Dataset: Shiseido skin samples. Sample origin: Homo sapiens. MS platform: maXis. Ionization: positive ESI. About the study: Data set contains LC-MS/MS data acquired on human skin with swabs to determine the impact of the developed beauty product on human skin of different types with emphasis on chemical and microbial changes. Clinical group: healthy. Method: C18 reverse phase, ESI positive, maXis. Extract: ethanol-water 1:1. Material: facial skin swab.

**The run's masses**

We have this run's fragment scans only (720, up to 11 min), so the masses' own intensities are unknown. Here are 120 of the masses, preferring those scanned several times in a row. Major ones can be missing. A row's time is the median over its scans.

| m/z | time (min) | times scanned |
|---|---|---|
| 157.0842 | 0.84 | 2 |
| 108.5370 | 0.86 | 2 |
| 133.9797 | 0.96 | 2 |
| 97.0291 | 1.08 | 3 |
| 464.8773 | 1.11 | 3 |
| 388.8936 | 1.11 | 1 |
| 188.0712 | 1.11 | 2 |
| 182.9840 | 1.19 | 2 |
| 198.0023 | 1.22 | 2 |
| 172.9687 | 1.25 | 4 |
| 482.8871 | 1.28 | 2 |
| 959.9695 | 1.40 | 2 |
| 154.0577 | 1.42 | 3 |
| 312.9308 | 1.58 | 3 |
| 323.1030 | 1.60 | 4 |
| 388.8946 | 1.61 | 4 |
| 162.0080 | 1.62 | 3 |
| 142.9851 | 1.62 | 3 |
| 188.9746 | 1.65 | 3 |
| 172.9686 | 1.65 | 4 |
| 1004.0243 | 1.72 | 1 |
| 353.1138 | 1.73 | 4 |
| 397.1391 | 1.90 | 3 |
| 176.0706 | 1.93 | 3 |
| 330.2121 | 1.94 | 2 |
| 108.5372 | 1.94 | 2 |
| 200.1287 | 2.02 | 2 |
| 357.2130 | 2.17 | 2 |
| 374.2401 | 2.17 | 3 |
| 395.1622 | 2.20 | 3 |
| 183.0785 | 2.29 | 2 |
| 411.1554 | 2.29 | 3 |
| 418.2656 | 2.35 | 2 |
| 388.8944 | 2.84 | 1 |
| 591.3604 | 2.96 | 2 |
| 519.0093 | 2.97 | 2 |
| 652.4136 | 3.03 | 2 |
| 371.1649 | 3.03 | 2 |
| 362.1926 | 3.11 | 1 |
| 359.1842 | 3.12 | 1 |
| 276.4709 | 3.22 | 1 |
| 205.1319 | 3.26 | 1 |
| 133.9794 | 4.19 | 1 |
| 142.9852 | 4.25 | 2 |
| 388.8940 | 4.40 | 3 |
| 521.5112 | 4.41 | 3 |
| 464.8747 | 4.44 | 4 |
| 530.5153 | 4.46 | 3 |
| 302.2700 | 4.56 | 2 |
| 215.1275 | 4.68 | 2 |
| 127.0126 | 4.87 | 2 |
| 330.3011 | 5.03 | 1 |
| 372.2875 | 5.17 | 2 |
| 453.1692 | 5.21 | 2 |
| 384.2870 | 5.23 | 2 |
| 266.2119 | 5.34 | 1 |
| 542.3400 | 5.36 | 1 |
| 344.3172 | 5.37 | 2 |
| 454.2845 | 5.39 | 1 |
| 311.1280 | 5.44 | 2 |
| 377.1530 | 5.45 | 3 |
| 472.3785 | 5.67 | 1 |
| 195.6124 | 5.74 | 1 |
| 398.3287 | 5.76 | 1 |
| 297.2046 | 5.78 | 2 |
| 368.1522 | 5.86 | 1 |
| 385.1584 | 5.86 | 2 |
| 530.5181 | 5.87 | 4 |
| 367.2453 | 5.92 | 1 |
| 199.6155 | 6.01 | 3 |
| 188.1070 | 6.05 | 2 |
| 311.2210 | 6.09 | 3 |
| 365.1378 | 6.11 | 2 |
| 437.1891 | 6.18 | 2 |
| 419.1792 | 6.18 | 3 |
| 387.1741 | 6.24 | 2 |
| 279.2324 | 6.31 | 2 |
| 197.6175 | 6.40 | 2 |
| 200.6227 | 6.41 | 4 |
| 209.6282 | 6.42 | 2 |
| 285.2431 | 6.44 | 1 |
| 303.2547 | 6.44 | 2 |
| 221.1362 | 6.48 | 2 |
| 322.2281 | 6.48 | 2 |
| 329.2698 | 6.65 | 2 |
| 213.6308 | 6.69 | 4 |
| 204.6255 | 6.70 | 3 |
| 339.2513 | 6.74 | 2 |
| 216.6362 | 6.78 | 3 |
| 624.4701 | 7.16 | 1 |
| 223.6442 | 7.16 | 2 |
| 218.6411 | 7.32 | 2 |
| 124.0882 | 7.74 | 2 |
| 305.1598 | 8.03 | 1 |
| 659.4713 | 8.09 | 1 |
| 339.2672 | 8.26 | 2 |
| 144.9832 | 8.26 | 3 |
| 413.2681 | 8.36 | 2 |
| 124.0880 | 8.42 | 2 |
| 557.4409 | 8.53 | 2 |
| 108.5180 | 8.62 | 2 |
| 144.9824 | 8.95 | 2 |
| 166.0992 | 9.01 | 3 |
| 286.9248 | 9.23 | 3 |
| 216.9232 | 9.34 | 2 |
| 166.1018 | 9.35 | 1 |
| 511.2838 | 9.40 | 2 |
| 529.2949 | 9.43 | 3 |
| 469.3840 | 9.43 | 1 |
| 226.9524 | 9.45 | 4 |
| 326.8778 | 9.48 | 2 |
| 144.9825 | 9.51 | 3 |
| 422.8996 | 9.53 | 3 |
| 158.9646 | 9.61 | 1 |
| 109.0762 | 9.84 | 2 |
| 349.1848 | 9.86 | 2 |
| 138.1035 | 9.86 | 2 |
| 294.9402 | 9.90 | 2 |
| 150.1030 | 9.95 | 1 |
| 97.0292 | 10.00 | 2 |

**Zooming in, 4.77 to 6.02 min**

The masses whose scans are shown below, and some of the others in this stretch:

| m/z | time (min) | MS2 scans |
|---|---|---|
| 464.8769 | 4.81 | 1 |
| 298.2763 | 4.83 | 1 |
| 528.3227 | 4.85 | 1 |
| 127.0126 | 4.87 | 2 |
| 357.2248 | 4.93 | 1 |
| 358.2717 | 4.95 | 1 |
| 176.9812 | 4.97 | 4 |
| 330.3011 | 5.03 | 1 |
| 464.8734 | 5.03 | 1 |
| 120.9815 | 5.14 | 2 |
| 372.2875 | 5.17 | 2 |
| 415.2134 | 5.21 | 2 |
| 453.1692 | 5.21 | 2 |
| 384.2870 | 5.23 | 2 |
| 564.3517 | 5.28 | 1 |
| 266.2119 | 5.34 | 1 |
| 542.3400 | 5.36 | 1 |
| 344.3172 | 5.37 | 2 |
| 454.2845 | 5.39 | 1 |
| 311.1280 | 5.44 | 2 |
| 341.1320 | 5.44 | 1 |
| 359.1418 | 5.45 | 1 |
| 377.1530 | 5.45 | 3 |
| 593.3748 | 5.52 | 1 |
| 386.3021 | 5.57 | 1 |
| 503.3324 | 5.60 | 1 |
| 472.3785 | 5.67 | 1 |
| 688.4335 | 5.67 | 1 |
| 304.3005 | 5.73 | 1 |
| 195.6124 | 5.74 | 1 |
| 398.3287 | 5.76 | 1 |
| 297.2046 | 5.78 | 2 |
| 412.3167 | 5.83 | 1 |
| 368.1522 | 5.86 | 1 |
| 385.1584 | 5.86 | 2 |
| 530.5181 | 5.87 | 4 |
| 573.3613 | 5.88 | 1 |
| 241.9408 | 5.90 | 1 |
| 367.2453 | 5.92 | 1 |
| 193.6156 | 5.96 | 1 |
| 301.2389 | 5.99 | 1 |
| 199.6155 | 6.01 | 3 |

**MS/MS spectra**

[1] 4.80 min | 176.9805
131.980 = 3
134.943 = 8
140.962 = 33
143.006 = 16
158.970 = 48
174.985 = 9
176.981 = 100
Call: Likely inorganic or metal-containing ion. Estimated probability 0.80.

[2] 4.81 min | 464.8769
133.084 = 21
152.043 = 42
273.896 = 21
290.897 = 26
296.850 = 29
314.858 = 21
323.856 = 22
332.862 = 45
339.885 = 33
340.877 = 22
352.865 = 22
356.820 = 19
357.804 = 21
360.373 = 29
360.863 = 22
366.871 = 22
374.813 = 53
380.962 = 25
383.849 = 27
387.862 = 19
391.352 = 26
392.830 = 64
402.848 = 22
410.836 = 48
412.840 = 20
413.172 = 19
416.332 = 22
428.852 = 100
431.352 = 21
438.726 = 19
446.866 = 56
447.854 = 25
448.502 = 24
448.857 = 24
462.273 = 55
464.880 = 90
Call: Neutral losses: NH3 to 447.854, H2O to 446.866, 2 H2O to 428.852, C2H8NO4P to 323.856.

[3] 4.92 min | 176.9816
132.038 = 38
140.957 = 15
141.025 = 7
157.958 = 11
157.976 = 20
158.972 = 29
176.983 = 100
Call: Likely inorganic or metal-containing ion. This scan alone may not settle the call. Estimated probability 0.78.

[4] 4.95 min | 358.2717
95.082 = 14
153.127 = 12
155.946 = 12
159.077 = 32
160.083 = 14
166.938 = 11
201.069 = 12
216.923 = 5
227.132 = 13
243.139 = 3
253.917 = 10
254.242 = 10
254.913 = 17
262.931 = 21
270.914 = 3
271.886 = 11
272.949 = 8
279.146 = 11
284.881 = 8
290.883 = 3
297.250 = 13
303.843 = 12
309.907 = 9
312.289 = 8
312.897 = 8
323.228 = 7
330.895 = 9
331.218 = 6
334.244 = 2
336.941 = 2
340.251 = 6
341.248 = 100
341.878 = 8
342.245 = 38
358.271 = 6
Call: Ion formula probably C18H36N3O4+. This scan alone may not settle the call.

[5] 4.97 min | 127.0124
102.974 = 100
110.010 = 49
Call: Likely inorganic or metal-containing ion. This scan alone may not settle the call. Estimated probability 0.67.

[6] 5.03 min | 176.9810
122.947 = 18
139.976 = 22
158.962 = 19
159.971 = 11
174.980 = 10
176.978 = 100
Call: Likely inorganic or metal-containing ion. This scan alone may not settle the call. Estimated probability 0.76.

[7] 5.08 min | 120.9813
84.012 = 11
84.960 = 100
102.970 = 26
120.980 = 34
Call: Likely inorganic or metal-containing ion. This scan alone may not settle the call. Estimated probability 0.77.

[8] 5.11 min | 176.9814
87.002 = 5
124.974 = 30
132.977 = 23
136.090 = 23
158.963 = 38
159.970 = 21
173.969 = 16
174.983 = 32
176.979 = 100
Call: Likely inorganic or metal-containing ion. This scan alone may not settle the call. Estimated probability 0.78.

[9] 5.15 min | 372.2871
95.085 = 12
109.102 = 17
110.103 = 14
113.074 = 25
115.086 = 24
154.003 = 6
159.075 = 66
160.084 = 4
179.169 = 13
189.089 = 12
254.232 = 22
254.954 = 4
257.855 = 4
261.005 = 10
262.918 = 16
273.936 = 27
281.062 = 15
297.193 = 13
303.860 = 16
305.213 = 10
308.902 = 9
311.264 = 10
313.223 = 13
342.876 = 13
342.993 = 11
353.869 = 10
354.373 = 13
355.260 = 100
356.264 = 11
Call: Assigned ions: 355.260 C19H35N2O4+, 159.075 C6H11N2O3+, 115.086 C5H11N2O+, 109.102 C8H13+, 95.085 C7H11+. Ion formula probably C19H38N3O4+. Estimated probability 0.58. Likely class: Carboxylic acids and derivatives.

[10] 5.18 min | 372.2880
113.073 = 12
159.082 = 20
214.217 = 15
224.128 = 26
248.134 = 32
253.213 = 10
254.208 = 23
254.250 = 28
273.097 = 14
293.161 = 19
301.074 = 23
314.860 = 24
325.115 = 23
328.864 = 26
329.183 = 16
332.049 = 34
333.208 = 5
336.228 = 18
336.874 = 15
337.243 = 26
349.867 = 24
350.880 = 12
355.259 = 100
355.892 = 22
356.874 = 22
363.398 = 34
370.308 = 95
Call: Neutral losses: NH3 to 355.259.

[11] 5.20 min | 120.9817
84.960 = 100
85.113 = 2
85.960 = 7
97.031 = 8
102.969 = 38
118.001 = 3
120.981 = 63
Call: Likely inorganic or metal-containing ion. This scan alone may not settle the call. Estimated probability 0.75.

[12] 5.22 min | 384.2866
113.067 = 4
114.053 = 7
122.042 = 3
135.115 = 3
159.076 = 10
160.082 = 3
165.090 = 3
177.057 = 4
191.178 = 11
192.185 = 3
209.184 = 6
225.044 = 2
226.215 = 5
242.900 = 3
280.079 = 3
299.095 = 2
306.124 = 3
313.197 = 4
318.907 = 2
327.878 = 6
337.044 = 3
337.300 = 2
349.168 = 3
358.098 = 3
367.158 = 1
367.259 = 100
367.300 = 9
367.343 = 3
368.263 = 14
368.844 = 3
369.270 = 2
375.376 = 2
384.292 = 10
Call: Fragment formulas: 367.259 C20H35N2O4+, 226.215 C14H28NO+, 159.076 C6H11N2O3+, 114.053 C5H8NO2+. Likely the lipid FA 14:1 amide of citrulline (C20H37N3O4, [M+H]+). Estimated probability 0.74.

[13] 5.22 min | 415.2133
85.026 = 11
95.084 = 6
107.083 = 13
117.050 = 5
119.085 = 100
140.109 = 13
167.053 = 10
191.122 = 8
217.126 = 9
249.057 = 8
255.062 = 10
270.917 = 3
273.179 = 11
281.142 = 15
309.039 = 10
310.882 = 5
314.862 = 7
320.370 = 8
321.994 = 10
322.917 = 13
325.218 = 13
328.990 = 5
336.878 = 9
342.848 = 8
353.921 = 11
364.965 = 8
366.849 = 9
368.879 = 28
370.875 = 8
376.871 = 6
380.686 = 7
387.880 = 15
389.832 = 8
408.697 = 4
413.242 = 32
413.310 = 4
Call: Ion formula probably C24H31O6+. This scan alone may not settle the call. Much of the strong signal is not assigned to this ion.

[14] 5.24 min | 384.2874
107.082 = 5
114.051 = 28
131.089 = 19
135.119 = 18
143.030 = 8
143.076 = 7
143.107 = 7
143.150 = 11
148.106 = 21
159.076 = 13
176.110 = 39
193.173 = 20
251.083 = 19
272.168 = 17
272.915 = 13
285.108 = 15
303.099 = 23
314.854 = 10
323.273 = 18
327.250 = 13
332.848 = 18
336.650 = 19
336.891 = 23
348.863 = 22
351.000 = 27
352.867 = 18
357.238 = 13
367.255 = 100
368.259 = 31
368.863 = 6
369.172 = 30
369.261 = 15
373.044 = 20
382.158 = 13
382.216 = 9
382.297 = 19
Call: Composition C20H38N3O4+; not identified further. This scan alone may not settle the call. Much of the strong signal is not assigned to this ion.

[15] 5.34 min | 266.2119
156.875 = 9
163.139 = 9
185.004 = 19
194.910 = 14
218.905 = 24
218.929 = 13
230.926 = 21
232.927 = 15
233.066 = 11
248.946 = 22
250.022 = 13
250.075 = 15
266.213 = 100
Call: Composition C14H29NNaO2+; not identified further. This ion alone may not settle the call. Much of the strong signal is not assigned to this ion.

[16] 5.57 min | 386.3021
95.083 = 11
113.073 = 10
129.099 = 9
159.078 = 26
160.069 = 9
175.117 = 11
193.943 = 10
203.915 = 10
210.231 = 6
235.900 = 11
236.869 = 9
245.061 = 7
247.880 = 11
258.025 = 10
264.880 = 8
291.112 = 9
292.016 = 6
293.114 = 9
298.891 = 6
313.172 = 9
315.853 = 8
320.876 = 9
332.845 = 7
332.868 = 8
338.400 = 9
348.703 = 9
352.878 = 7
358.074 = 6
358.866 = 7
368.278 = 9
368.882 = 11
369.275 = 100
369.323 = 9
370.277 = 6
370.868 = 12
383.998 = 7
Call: Likely formula C20H39N3O4 ([M+H]+, ion C20H40N3O4+). Estimated probability 0.84. Likely class: Carboxylic acids and derivatives. This scan alone may not settle the call.
Candidates for C20H39N3O4 [M+H]+, with the chance of each: Citrulline-C14:0, CCCCCCCCCCCCCC(=O)NC(CCCNC(N)=O)C(=O)O (in silico): 11%; not listed: 89%

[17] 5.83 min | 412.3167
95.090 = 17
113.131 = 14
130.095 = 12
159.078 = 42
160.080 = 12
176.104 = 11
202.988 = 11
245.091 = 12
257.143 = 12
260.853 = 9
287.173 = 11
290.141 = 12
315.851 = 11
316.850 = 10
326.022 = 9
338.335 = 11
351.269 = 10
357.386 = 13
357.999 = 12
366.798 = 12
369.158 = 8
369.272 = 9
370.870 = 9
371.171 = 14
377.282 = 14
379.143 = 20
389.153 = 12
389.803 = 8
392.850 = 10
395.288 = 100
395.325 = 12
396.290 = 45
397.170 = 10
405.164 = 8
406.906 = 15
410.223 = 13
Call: Candidate ion formulas, none certain: C22H42N3O4+ 0.51. If right, neutral C22H41N3O4, [M+H]+. Assuming C22H42N3O4+: fragment formulas: 395.288 C22H39N2O4+, 377.282 C22H37N2O3+, 159.078 C6H11N2O3+. Neutral losses: NH3 to 395.288, H2O + NH3 to 377.282.

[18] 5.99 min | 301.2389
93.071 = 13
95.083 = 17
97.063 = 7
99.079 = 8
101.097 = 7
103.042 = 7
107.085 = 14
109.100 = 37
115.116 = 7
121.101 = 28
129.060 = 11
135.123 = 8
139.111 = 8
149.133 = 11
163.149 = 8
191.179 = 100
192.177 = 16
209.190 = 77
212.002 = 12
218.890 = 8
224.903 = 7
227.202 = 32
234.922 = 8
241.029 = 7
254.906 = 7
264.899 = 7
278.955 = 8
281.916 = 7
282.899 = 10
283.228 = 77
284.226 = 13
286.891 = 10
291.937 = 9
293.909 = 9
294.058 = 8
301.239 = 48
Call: Likely formula C17H32O4 ([M+H]+, ion C17H33O4+). Estimated probability 0.79.

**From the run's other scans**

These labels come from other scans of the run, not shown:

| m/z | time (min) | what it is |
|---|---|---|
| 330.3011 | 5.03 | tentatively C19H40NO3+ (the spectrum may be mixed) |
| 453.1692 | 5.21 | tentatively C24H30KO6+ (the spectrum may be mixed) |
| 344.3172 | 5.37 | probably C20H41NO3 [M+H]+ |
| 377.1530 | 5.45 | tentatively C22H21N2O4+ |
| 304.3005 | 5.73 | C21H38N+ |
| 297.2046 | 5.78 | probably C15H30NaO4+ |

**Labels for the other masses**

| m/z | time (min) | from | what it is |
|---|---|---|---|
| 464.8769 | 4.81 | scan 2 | unknown |
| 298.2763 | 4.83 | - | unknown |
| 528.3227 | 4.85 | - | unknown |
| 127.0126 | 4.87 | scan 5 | probably an inorganic or metal-containing ion |
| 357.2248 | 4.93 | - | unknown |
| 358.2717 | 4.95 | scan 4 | tentatively C18H36N3O4+ |
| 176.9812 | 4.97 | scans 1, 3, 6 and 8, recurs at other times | probably an inorganic or metal-containing ion (perhaps background, or a peak's tail) |
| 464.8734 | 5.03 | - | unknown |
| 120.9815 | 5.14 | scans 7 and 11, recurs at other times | probably an inorganic or metal-containing ion (perhaps background, or a peak's tail) |
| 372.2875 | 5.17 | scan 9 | tentatively C19H38N3O4+ |
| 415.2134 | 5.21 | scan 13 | tentatively C24H31O6+ (the spectrum may be mixed) |
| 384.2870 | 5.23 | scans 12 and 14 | likely FA 14:1 amide of citrulline, C20H37N3O4 [M+H]+ |
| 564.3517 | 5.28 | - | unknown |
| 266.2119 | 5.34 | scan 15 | probably C14H29NNaO2+ (the spectrum may be mixed) |
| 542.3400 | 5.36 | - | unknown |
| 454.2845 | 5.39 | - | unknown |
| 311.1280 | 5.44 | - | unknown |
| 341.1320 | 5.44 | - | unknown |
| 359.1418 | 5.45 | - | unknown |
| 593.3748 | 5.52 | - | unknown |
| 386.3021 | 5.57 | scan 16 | probably C20H39N3O4 [M+H]+ |
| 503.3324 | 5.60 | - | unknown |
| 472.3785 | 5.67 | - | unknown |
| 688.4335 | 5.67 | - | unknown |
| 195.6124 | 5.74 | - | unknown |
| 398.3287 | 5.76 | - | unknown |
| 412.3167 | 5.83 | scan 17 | unknown |
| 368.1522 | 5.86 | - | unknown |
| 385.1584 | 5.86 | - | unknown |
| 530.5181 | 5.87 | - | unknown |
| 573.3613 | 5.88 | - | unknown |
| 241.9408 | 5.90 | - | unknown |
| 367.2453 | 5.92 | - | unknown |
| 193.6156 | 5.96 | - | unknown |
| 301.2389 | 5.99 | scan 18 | probably C17H32O4 [M+H]+ |
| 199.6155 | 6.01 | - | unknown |